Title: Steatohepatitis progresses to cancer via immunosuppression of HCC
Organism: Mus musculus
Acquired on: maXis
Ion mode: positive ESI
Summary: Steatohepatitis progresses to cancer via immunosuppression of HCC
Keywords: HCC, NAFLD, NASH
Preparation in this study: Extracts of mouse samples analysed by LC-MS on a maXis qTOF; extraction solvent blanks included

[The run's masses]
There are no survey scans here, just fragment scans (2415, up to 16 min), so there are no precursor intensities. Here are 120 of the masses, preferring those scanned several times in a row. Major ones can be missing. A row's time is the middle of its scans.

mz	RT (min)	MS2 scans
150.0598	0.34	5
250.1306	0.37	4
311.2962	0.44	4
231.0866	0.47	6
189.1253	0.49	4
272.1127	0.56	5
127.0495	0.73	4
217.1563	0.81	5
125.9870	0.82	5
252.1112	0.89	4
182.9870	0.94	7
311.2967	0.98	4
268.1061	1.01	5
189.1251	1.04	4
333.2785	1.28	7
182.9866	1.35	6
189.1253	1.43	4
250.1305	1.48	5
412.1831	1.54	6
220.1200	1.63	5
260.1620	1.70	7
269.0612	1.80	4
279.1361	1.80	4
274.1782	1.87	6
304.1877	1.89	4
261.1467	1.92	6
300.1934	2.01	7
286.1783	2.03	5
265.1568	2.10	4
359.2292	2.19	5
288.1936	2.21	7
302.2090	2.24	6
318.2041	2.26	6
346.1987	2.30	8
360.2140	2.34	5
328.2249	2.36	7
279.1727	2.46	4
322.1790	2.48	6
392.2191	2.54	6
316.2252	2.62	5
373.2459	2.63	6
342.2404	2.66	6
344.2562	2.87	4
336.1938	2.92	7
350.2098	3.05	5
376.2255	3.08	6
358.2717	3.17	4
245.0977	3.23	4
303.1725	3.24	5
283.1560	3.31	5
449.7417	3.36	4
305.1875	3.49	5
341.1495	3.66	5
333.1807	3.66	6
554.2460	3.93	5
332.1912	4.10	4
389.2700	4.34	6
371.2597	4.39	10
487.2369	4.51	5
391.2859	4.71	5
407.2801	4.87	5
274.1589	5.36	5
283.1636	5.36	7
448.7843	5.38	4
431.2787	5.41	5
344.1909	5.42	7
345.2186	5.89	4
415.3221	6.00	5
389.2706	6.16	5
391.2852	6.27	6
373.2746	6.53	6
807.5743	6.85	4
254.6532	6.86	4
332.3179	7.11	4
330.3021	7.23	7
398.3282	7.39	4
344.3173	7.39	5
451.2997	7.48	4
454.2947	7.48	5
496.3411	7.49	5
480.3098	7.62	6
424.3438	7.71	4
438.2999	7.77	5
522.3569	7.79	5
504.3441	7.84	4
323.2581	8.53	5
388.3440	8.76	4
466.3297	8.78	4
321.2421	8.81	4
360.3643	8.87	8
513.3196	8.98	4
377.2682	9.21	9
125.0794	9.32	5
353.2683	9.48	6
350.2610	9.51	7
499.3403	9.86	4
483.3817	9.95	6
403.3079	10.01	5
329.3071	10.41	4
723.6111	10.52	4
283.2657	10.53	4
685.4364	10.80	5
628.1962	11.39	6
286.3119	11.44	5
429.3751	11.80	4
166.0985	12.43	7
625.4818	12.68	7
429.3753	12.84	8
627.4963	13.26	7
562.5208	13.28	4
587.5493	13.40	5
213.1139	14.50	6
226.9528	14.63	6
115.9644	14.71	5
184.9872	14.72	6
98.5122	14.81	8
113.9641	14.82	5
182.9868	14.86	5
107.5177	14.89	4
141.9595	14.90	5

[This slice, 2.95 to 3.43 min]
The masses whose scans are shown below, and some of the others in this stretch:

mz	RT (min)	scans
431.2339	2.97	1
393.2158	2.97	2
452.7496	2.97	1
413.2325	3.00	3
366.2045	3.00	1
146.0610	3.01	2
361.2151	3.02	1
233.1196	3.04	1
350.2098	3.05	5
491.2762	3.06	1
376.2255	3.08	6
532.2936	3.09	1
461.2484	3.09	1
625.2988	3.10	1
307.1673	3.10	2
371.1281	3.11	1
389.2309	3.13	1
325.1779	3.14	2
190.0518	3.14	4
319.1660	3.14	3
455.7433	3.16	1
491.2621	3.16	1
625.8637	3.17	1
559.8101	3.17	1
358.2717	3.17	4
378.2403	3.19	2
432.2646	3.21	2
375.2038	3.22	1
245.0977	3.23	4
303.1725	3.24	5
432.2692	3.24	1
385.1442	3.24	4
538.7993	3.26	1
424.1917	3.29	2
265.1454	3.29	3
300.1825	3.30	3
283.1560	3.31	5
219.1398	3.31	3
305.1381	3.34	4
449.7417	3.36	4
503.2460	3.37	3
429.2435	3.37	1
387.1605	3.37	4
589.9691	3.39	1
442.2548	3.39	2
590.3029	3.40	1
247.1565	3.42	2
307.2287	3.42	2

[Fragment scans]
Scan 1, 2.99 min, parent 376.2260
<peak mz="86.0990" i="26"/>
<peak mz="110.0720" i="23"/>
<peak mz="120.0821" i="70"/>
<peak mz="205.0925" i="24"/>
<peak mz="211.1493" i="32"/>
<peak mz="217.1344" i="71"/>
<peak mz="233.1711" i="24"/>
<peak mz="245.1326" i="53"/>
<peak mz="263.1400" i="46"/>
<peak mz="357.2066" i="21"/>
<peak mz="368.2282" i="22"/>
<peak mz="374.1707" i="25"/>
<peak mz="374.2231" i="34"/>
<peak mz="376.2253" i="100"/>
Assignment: Likely formula C20H29N3O4 ([M+H]+, ion C20H30N3O4+). A better scan would help confirm this.
Assigned peaks:
  110.0720 = C5H8N3+
  120.0821 = C8H10N+
  211.1493 = C16H19+
  217.1344 = C13H17N2O+
  245.1326 = C19H17+
  376.2253 = C20H30N3O4+ (precursor)
Candidates for C20H29N3O4 [M+H]+, with the chance of each:
  Phe-Pro-Ile, CCC(C)C(NC(=O)C1CCCN1C(=O)C(N)Cc1ccccc1)C(=O)O 16%
  Pro-Phe-Ile, CCC(C)C(NC(=O)C(Cc1ccccc1)NC(=O)C1CCCN1)C(=O)O 4%
  not listed 80%

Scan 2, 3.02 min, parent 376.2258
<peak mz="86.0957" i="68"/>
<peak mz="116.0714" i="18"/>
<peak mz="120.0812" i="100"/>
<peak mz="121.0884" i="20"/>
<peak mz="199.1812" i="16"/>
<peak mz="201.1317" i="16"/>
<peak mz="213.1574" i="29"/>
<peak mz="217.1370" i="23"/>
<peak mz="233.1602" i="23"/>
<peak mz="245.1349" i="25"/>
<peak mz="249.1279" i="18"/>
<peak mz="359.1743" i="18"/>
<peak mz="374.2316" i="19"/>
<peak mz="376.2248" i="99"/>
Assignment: Likely formula C20H29N3O4 ([M+H]+, ion C20H30N3O4+). A better scan would help confirm this.
Assigned peaks:
  86.0957 = C5H12N+
  116.0714 = C5H10NO2+
  120.0812 = C8H10N+
  199.1812 = C11H23N2O+
  213.1574 = C11H21N2O2+
  249.1279 = C18H17O+
  376.2248 = C20H30N3O4+ (precursor)
Candidates for C20H29N3O4 [M+H]+, with the chance of each:
  Phe-Pro-Ile, CCC(C)C(NC(=O)C1CCCN1C(=O)C(N)Cc1ccccc1)C(=O)O 16%
  Pro-Phe-Ile, CCC(C)C(NC(=O)C(Cc1ccccc1)NC(=O)C1CCCN1)C(=O)O 4%
  not listed 80%

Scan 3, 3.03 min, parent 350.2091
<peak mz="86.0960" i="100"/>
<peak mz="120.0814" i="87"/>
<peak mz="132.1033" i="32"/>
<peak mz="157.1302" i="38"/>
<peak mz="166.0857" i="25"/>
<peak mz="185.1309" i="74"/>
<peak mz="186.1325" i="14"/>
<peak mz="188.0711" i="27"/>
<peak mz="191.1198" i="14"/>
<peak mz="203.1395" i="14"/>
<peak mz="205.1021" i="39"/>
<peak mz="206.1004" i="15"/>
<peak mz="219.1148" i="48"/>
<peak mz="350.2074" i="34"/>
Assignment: Tentatively Ala-Leu-Phe, CC(C)CC(NC(=O)C(C)N)C(=O)NC(Cc1ccccc1)C(=O)O or a related isomer (C18H27N3O4, [M+H]+).
Assigned peaks:
  86.0960 = C5H12N+
  120.0814 = C8H10N+
  132.1033 = C6H14NO2+
  166.0857 = C9H12NO2+
  185.1309 = C14H17+
  188.0711 = C11H10NO2+
  191.1198 = C11H15N2O+
  203.1395 = C9H19N2O3+
  205.1021 = C16H13+
  350.2074 = C18H28N3O4+ (precursor)
Candidates for C18H27N3O4 [M+H]+, with the chance of each:
  Ala-Leu-Phe, CC(C)CC(NC(=O)C(C)N)C(=O)NC(Cc1ccccc1)C(=O)O 40%
  Ala-Ile-Phe, CCC(C)C(NC(=O)C(C)N)C(=O)NC(Cc1ccccc1)C(=O)O 4%
  Ala-Phe-Leu, CC(C)CC(NC(=O)C(Cc1ccccc1)NC(=O)C(C)N)C(=O)O 3%
  not listed 53%

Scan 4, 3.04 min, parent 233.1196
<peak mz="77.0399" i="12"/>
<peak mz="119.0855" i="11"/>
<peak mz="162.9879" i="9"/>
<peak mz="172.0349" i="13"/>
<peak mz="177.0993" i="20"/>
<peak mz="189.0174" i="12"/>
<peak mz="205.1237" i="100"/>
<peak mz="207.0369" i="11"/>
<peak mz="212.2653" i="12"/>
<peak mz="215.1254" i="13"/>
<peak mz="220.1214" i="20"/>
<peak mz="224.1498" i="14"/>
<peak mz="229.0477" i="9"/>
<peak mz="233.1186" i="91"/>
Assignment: Neutral losses: CO to 205.1237. Tentative formulas, best first: C14H17O3+, score 0.11. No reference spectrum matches.

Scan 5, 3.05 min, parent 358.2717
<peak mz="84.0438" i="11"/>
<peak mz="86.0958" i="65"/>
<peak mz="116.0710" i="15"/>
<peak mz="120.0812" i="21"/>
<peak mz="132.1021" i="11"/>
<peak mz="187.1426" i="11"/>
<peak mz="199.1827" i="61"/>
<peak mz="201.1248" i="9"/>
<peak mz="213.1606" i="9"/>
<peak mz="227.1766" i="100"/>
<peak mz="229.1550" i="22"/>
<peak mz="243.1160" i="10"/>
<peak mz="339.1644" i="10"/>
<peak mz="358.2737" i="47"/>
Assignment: Ion formula C18H36N3O4+; adduct and structure open. A better scan would help confirm this.
Assigned peaks:
  84.0438 = C4H6NO+
  86.0958 = C5H12N+
  116.0710 = C5H10NO2+
  120.0812 = C8H10N+
  132.1021 = C6H14NO2+
  187.1426 = C9H19N2O2+
  201.1248 = C9H17N2O3+
  213.1606 = C11H21N2O2+
  227.1766 = C12H23N2O2+
  229.1550 = C11H21N2O3+
  358.2737 = C18H36N3O4+ (precursor)
Candidates for C18H35N3O4 [M+H]+, with the chance of each:
  Leu-leu-leu, CC(C)CC(N)C(=O)NC(CC(C)C)C(=O)NC(CC(C)C)C(=O)O 15%
  Ile-Ile-Ile, CCC(C)C(N)C(=O)NC(C(=O)NC(C(=O)O)C(C)CC)C(C)CC 9%
  Leu-Ile-Ile, CCC(C)C(NC(=O)C(NC(=O)C(N)CC(C)C)C(C)CC)C(=O)O 5%
  Leu-Leu-Ile, CCC(C)C(NC(=O)C(CC(C)C)NC(=O)C(N)CC(C)C)C(=O)O 5%
  Leu-Ile-Leu, CCC(C)C(NC(=O)C(N)CC(C)C)C(=O)NC(CC(C)C)C(=O)O 4%
  not listed 62%

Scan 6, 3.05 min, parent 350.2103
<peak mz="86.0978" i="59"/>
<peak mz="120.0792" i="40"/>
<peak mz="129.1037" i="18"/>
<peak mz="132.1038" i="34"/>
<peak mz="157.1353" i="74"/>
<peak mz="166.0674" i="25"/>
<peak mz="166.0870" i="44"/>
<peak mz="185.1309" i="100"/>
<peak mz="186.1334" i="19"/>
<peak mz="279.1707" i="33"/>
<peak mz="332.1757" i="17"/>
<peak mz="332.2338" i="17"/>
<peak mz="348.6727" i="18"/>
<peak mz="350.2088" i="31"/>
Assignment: Ion formula C18H28N3O4+; adduct and structure open. A better scan would help confirm this.

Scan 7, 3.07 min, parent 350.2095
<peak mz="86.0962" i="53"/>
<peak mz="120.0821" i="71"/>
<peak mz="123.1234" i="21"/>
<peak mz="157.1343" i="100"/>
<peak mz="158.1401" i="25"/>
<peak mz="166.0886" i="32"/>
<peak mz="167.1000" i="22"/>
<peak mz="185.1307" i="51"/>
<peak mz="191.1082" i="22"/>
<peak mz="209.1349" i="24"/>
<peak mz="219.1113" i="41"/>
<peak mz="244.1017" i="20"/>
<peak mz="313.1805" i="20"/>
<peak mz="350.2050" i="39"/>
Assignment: Tentatively Phe-Ala-Leu, CC(C)CC(NC(=O)C(C)NC(=O)C(N)Cc1ccccc1)C(=O)O or a related isomer (C18H27N3O4, [M+H]+). A better scan would help confirm this.
Assigned peaks:
  86.0962 = C5H12N+
  120.0821 = C8H10N+
  157.1343 = C8H17N2O+
  185.1307 = C14H17+
  191.1082 = C12H15O2+
  219.1113 = C12H15N2O2+
  350.2050 = C18H28N3O4+ (precursor)
Candidates for C18H27N3O4 [M+H]+, with the chance of each:
  Phe-Ala-Leu, CC(C)CC(NC(=O)C(C)NC(=O)C(N)Cc1ccccc1)C(=O)O 13%
  Phe-Ala-Ile, CCC(C)C(NC(=O)C(C)NC(=O)C(N)Cc1ccccc1)C(=O)O 8%
  Ala-Phe-Leu, CC(C)CC(NC(=O)C(Cc1ccccc1)NC(=O)C(C)N)C(=O)O 5%
  Leu-Ala-Phe, CC(C)CC(N)C(=O)NC(C)C(=O)NC(Cc1ccccc1)C(=O)O 5%
  Ala-Leu-Phe, CC(C)CC(NC(=O)C(C)N)C(=O)NC(Cc1ccccc1)C(=O)O 4%
  not listed 65%

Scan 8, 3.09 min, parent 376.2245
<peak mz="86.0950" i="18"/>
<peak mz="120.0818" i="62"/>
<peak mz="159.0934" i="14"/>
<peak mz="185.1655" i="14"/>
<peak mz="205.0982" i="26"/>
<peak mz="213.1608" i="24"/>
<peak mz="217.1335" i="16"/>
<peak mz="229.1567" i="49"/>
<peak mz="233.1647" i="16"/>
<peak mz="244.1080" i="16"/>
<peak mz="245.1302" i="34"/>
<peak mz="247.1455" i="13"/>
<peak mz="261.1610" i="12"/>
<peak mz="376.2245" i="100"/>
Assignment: Likely formula C20H29N3O4 ([M+H]+, ion C20H30N3O4+).
Assigned peaks:
  86.0950 = C5H12N+
  120.0818 = C8H10N+
  185.1655 = C10H21N2O+
  205.0982 = C11H13N2O2+
  213.1608 = C11H21N2O2+
  217.1335 = C13H17N2O+
  233.1647 = C14H21N2O+
  244.1080 = C13H14N3O2+
  261.1610 = C15H21N2O2+
  376.2245 = C20H30N3O4+ (precursor)
Candidates for C20H29N3O4 [M+H]+, with the chance of each:
  Phe-Pro-Ile, CCC(C)C(NC(=O)C1CCCN1C(=O)C(N)Cc1ccccc1)C(=O)O 14%
  Pro-Phe-Ile, CCC(C)C(NC(=O)C(Cc1ccccc1)NC(=O)C1CCCN1)C(=O)O 5%
  Leu-Phe-Pro, CC(C)CC(N)C(=O)NC(Cc1ccccc1)C(=O)N1CCCC1C(=O)O 4%
  not listed 77%

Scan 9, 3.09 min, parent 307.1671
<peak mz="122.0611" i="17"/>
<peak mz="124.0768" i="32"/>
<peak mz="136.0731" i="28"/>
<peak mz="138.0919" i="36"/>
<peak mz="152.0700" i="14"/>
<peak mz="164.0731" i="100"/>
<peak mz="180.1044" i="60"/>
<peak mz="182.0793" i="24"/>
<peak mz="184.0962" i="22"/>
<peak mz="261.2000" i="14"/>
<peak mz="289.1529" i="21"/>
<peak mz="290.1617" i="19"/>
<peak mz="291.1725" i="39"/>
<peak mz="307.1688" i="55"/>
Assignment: Tentative formulas, best first: C13H27N2O4S+, score 0.11. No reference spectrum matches.

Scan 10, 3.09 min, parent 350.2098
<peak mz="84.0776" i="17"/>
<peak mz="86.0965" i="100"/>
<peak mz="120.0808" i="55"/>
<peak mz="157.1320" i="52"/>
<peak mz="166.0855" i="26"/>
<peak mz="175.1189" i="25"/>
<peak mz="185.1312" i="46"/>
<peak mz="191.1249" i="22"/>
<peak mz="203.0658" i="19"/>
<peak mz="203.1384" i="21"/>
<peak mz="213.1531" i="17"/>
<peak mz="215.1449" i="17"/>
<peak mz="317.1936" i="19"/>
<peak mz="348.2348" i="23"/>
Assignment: Tentatively Ala-Leu-Phe, CC(C)CC(NC(=O)C(C)N)C(=O)NC(Cc1ccccc1)C(=O)O or a related isomer (C18H27N3O4, [M+H]+). A better scan would help confirm this.
Assigned peaks:
  86.0965 = C5H12N+
  120.0808 = C8H10N+
  157.1320 = C8H17N2O+
  166.0855 = C9H12NO2+
  185.1312 = C14H17+
  203.1384 = C9H19N2O3+
  215.1449 = C15H19O+
Candidates for C18H27N3O4 [M+H]+, with the chance of each:
  Ala-Leu-Phe, CC(C)CC(NC(=O)C(C)N)C(=O)NC(Cc1ccccc1)C(=O)O 36%
  Ala-Ile-Phe, CCC(C)C(NC(=O)C(C)N)C(=O)NC(Cc1ccccc1)C(=O)O 4%
  Ala-Phe-Leu, CC(C)CC(NC(=O)C(Cc1ccccc1)NC(=O)C(C)N)C(=O)O 3%
  not listed 57%

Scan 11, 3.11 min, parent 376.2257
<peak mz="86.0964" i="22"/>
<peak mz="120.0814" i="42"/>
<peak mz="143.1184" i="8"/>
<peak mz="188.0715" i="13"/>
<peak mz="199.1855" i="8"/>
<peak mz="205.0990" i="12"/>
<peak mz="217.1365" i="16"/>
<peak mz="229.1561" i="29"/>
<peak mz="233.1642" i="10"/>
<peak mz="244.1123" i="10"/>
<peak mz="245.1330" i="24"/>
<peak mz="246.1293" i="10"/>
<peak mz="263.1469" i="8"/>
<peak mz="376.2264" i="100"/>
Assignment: Likely formula C20H29N3O4 ([M+H]+, ion C20H30N3O4+). A better scan would help confirm this.
Assigned peaks:
  86.0964 = C5H12N+
  120.0814 = C8H10N+
  143.1184 = C7H15N2O+
  188.0715 = C11H10NO2+
  233.1642 = C14H21N2O+
  244.1123 = C18H14N+
  245.1330 = C19H17+
  246.1293 = C18H16N+
  376.2264 = C20H30N3O4+ (precursor)
Candidates for C20H29N3O4 [M+H]+, with the chance of each:
  Phe-Pro-Ile, CCC(C)C(NC(=O)C1CCCN1C(=O)C(N)Cc1ccccc1)C(=O)O 17%
  Leu-Phe-Pro, CC(C)CC(N)C(=O)NC(Cc1ccccc1)C(=O)N1CCCC1C(=O)O 4%
  Ile-Phe-Pro, CCC(C)C(N)C(=O)NC(Cc1ccccc1)C(=O)N1CCCC1C(=O)O 3%
  not listed 76%

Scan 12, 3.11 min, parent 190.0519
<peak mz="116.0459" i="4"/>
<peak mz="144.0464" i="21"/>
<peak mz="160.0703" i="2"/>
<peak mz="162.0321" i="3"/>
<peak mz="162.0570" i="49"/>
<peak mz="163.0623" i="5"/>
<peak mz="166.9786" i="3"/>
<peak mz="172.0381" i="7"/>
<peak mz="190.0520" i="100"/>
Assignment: Neutral losses: CO to 162.0570, CH2O2 to 144.0464. Tentative formulas, best first: C7H12NO3S+, score 0.40. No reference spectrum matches.

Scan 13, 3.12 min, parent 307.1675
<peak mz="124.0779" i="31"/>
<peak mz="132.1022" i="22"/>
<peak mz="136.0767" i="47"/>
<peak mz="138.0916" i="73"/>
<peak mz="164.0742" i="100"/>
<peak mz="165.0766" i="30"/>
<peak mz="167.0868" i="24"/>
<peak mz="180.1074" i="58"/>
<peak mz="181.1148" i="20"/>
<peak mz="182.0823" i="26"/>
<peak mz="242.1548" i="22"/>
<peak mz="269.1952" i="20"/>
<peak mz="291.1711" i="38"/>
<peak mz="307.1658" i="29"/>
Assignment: Ion formula probably C16H23N2O4+. A better scan would help confirm this.

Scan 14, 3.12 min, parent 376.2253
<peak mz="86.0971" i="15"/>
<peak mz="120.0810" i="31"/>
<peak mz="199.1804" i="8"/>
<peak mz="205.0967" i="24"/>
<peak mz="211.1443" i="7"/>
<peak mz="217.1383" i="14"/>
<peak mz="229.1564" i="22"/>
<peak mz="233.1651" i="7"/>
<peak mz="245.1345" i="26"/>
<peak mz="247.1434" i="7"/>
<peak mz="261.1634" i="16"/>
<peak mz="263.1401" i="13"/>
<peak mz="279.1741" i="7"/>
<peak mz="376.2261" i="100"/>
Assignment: Likely formula C20H29N3O4 ([M+H]+, ion C20H30N3O4+). A better scan would help confirm this.
Assigned peaks:
  86.0971 = C5H12N+
  120.0810 = C8H10N+
  199.1804 = C11H23N2O+
  205.0967 = C11H13N2O2+
  211.1443 = C11H19N2O2+
  233.1651 = C14H21N2O+
  245.1345 = C19H17+
  247.1434 = C14H19N2O2+
  376.2261 = C20H30N3O4+ (precursor)
Candidates for C20H29N3O4 [M+H]+, with the chance of each:
  Phe-Pro-Ile, CCC(C)C(NC(=O)C1CCCN1C(=O)C(N)Cc1ccccc1)C(=O)O 15%
  Pro-Phe-Ile, CCC(C)C(NC(=O)C(Cc1ccccc1)NC(=O)C1CCCN1)C(=O)O 4%
  CC(C)C(NC(=O)C1CCN(C(=O)C(N)Cc2ccccc2)CC1)C(=O)O 3%
  not listed 78%

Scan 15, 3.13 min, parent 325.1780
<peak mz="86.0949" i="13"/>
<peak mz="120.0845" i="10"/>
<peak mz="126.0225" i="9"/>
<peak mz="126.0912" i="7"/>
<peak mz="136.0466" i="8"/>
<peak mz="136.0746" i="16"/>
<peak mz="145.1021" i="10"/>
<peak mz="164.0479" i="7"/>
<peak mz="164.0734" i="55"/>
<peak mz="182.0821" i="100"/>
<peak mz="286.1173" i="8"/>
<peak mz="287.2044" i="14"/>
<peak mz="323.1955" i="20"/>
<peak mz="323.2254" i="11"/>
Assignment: Ion formula probably C16H25N2O5+. This ion alone may not settle the call.
Assigned peaks:
  86.0949 = C5H12N+
  126.0912 = C7H12NO+
  136.0746 = C8H10NO+
  145.1021 = C11H13+
  182.0821 = C9H12NO3+

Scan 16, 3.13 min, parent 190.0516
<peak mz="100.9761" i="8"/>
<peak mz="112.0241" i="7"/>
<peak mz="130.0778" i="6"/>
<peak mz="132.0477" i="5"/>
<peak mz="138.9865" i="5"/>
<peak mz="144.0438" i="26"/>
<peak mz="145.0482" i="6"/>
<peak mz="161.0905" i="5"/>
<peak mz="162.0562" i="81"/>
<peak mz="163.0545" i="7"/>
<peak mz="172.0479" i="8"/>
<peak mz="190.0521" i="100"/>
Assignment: Neutral losses: CO to 162.0562. Tentative formulas, best first: C10H8NO3+, score 0.56; C7H9FNO4+, score 0.14. The first would be C10H7NO3 as [M+H]+. Under C10H8NO3+: assigned ions: 162.0562 C9H8NO2+, 144.0438 C9H6NO+. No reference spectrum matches.

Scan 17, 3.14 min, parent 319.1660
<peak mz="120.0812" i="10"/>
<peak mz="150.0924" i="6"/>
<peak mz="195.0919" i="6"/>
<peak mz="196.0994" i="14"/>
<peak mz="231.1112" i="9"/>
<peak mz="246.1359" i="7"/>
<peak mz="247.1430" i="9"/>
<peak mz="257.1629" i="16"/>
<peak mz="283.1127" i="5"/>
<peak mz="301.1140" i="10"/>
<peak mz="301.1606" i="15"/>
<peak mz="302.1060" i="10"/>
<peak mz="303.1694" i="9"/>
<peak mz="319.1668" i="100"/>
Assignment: Ion formula probably C17H23N2O4+. A better scan would help confirm this.
Assigned peaks:
  120.0812 = C8H10N+
  150.0924 = C9H12NO+
  231.1112 = C13H15N2O2+ loss of C4H8O2
  247.1430 = C14H19N2O2+ loss of C3H4O2
  257.1629 = C16H21N2O+ loss of CH2O3
  319.1668 = C17H23N2O4+ (precursor)
Candidates for C17H22N2O4 [M+H]+, with the chance of each:
  CCc1c(Cc2[nH]c(C(=O)O)c(C)c2CC)[nH]c(C(=O)O)c1C 18%
  not listed 82%

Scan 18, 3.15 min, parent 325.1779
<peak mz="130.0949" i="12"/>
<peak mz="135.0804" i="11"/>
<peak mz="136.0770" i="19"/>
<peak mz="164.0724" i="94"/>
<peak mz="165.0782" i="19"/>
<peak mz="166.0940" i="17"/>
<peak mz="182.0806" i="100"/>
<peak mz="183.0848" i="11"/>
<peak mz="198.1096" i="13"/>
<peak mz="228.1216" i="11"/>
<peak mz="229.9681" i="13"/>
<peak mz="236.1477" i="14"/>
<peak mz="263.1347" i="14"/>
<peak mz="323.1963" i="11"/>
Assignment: Ion formula probably C16H25N2O5+. A better scan would help confirm this.

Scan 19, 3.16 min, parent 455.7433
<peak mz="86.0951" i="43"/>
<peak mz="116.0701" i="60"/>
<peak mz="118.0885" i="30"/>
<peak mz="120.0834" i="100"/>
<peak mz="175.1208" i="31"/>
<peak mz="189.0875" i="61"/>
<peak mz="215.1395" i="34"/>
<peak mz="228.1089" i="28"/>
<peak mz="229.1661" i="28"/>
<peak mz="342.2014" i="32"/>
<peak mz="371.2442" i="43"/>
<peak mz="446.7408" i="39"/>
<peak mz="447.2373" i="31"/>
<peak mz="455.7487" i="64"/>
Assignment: Fragments with one fitting formula: 116.0701 C5H10NO2+, 86.0951 C5H12N+. Possible markers: 86.0951 (leucine or isoleucine immonium). No confident formula. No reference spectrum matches.

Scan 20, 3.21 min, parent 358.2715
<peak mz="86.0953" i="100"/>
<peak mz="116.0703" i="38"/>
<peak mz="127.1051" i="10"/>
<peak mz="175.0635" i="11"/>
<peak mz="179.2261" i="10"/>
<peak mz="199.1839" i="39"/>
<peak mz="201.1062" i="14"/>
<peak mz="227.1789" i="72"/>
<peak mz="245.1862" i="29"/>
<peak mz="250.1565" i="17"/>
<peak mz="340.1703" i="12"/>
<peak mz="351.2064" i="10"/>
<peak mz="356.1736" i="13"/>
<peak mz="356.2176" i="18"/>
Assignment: Ion formula probably C18H36N3O4+.
Assigned peaks:
  86.0953 = C5H12N+
  116.0703 = C5H10NO2+
  227.1789 = C17H23+
  245.1862 = C12H25N2O3+
Candidates for C18H35N3O4 [M+H]+, with the chance of each:
  Leu-leu-leu, CC(C)CC(N)C(=O)NC(CC(C)C)C(=O)NC(CC(C)C)C(=O)O 21%
  Ile-Ile-Ile, CCC(C)C(N)C(=O)NC(C(=O)NC(C(=O)O)C(C)CC)C(C)CC 9%
  Leu-Ile-Ile, CCC(C)C(NC(=O)C(NC(=O)C(N)CC(C)C)C(C)CC)C(=O)O 4%
  Leu-Leu-Ile, CCC(C)C(NC(=O)C(CC(C)C)NC(=O)C(N)CC(C)C)C(=O)O 4%
  Leu-Ile-Leu, CCC(C)C(NC(=O)C(N)CC(C)C)C(=O)NC(CC(C)C)C(=O)O 3%
  not listed 59%

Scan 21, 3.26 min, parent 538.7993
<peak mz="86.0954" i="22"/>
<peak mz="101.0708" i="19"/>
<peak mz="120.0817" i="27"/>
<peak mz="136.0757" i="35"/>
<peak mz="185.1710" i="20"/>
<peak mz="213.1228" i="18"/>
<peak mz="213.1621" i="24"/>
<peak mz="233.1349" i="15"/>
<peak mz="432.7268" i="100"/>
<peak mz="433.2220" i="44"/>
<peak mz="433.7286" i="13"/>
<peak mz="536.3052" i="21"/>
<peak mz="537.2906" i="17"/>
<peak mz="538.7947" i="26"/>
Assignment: Fragments with one fitting formula: 101.0708 C4H9N2O+, 86.0954 C5H12N+. Possible markers: 86.0954 (leucine or isoleucine immonium). No confident formula. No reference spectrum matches.

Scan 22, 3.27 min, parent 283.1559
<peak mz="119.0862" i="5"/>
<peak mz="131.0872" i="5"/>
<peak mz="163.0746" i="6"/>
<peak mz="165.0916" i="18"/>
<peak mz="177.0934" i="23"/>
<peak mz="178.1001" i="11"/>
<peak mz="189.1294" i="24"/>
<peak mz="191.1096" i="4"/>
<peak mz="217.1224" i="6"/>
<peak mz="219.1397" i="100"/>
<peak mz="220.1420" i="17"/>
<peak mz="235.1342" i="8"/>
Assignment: Likely formula C15H22O5 ([M+H]+, ion C15H23O5+).
Assigned peaks:
  119.0862 = C9H11+
  163.0746 = C10H11O2+
  165.0916 = C10H13O2+
  217.1224 = C14H17O2+
  219.1397 = C14H19O2+ loss of CH2O2 + H2O
  235.1342 = C14H19O3+ loss of CH4O2

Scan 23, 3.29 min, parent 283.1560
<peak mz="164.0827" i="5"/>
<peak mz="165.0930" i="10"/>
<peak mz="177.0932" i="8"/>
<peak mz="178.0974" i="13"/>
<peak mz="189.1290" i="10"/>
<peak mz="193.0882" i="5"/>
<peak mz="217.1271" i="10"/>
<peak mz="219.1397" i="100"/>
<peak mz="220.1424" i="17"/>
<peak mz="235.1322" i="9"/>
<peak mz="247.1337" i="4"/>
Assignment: Likely formula C15H22O5 ([M+H]+, ion C15H23O5+).
Assigned peaks:
  189.1290 = C13H17O+ loss of C2H6O4
  219.1397 = C14H19O2+ loss of CH2O2 + H2O
  235.1322 = C14H19O3+ loss of CH4O2
  247.1337 = C15H19O3+ loss of 2 H2O

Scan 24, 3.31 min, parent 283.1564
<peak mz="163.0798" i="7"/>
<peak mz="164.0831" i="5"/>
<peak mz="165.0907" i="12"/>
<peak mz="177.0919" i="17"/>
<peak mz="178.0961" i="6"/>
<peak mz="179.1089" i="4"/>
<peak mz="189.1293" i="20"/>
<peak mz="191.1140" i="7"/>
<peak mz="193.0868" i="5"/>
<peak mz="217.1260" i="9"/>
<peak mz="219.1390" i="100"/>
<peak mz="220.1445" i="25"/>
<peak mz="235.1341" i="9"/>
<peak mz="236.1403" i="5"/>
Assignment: Likely formula C15H22O5 ([M+H]+, ion C15H23O5+).
Assigned peaks:
  165.0907 = C10H13O2+
  177.0919 = C11H13O2+
  193.0868 = C11H13O3+ loss of C4H10O2
  219.1390 = C14H19O2+ loss of CH2O2 + H2O
  235.1341 = C14H19O3+ loss of CH4O2

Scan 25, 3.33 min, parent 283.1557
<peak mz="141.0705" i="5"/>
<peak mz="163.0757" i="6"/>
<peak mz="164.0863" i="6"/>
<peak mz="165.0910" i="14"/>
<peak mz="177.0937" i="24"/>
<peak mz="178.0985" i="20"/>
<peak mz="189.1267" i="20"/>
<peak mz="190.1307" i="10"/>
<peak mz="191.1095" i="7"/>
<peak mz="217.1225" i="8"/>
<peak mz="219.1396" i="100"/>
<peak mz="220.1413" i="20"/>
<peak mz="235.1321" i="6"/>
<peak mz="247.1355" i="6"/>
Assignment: Likely formula C15H22O5 ([M+H]+, ion C15H23O5+).
Assigned peaks:
  141.0705 = C11H9+
  163.0757 = C10H11O2+
  165.0910 = C10H13O2+
  189.1267 = C13H17O+ loss of C2H6O4
  217.1225 = C14H17O2+
  219.1396 = C14H19O2+ loss of CH2O2 + H2O
  235.1321 = C14H19O3+ loss of CH4O2

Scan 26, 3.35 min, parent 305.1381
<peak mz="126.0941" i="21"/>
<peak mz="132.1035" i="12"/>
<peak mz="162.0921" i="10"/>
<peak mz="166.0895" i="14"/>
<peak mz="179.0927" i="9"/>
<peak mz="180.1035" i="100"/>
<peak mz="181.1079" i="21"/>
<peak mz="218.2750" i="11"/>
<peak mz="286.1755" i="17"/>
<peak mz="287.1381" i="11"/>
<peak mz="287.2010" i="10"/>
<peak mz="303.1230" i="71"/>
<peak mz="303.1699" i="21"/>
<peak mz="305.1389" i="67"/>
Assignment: Appears at about the same time as scan 22, and together they fit one molecule, C15H22O5, as [M+H]+ there and [M+Na]+ here. So this ion is probably C15H22NaO5+.

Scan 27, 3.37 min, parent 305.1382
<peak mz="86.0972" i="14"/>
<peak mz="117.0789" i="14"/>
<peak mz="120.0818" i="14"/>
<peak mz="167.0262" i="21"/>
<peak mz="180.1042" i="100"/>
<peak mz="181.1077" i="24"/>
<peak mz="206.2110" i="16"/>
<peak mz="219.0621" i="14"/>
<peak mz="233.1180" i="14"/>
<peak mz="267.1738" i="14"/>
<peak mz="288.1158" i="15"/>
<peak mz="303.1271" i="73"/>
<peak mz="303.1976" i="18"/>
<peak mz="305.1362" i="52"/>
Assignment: Appears at about the same time as scan 22, and the two masses fit one molecule, C15H22O5, as [M+H]+ there and [M+Na]+ here. Without that clue: Fragments with one fitting formula: 86.0972 C5H12N+. No confident formula. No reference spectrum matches.

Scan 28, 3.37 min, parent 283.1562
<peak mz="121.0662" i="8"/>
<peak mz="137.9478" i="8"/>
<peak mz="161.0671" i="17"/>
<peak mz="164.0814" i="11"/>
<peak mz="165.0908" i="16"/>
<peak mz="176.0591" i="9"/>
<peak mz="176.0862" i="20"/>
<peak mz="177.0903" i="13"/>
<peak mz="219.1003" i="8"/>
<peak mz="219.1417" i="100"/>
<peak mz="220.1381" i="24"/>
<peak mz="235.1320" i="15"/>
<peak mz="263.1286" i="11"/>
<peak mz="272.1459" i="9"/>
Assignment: Ion formula C15H23O5+; adduct and structure open. A better scan would help confirm this. Some main peaks are unassigned, so the spectrum may be mixed.

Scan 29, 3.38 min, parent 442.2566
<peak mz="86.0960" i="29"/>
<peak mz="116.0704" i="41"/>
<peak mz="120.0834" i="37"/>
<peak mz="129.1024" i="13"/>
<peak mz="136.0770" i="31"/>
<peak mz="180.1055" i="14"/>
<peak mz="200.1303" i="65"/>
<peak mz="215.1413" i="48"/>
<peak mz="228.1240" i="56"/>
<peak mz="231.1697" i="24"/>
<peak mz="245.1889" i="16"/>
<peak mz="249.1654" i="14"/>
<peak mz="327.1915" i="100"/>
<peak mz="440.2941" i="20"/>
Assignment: Tentatively COC(=O)CCC(=O)NC(CC(C)C)C(=O)NC(C(=O)N1CCCC1C(=O)O)C(C)C or a related isomer (C21H35N3O7, [M+H]+). A better scan would help confirm this.
Assigned peaks:
  86.0960 = C5H12N+
  116.0704 = C5H10NO2+
  129.1024 = C6H13N2O+
  136.0770 = C8H10NO+
  228.1240 = C11H18NO4+
  231.1697 = C11H23N2O3+
  245.1889 = C17H25O+
  249.1654 = C19H21+
  327.1915 = C16H27N2O5+
Candidates for C21H35N3O7 [M+H]+, with the chance of each:
  COC(=O)CCC(=O)NC(CC(C)C)C(=O)NC(C(=O)N1CCCC1C(=O)O)C(C)C 9%
  CC(C)CC(NC(=O)CCCC(=O)O)C(=O)NC(C(=O)N1CCCC1C(=O)O)C(C)C (in silico) 3%
  not listed 88%

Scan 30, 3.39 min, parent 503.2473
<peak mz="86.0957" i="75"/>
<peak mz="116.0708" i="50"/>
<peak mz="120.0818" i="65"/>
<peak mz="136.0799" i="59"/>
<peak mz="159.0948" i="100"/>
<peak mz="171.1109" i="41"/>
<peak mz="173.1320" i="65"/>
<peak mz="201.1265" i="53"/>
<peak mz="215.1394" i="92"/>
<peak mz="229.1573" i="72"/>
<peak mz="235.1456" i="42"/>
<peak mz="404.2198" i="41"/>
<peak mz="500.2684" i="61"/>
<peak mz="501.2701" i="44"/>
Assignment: Fragments with one fitting formula: 116.0708 C5H10NO2+, 86.0957 C5H12N+. Possible markers: 86.0957 (leucine or isoleucine immonium). No confident formula. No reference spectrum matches.

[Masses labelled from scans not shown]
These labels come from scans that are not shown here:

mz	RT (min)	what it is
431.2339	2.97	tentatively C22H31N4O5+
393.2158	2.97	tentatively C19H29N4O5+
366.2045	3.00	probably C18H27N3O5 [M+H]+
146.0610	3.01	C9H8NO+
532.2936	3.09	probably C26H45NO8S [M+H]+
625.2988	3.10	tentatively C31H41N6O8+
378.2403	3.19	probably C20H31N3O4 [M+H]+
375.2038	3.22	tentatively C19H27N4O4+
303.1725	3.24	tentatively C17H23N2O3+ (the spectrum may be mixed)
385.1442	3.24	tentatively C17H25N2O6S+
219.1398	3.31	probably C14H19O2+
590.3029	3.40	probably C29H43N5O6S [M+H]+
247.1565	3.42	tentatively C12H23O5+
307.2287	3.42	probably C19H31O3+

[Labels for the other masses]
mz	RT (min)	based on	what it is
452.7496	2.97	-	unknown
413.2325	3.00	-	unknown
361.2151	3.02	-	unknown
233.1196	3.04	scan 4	unknown
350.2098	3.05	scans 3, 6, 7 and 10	tentatively Ala-Leu-Phe or an isomer, C18H27N3O4 [M+H]+
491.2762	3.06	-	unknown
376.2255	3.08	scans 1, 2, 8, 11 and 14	probably C20H29N3O4 [M+H]+
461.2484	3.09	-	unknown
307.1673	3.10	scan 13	tentatively C16H23N2O4+
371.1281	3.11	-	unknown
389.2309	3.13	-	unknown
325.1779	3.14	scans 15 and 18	tentatively C16H25N2O5+
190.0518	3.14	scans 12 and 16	unknown
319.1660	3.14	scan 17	tentatively C17H23N2O4+
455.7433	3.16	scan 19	unknown
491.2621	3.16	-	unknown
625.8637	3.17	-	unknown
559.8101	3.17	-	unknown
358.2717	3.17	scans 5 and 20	probably C18H36N3O4+
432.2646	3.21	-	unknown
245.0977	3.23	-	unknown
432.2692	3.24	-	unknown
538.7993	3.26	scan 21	unknown
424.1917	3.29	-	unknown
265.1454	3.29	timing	probably [M+H-H2O]+ of the molecule that gives 283.1560 (C15H22O5)
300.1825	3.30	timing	probably [M+NH4]+ of the molecule that gives 283.1560 (C15H22O5)
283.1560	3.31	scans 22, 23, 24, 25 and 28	probably C15H22O5 [M+H]+
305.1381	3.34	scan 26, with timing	probably [M+Na]+ of the molecule that gives 283.1560 (C15H22O5)
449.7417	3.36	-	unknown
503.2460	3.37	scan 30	unknown
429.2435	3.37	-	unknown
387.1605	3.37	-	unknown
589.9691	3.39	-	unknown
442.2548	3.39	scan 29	tentatively COC(=O)CCC(=O)NC(CC(C)C)C(=O)NC(C(=O)N1CCCC1C(=O)O)C(C)C or an isomer, C21H35N3O7 [M+H]+

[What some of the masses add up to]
- At 3.31 min, 4 masses probably come from one molecule, C15H22O5: 283.1560 [M+H]+, 305.1381 [M+Na]+, 300.1825 [M+NH4]+ and 265.1454 [M+H-H2O]+.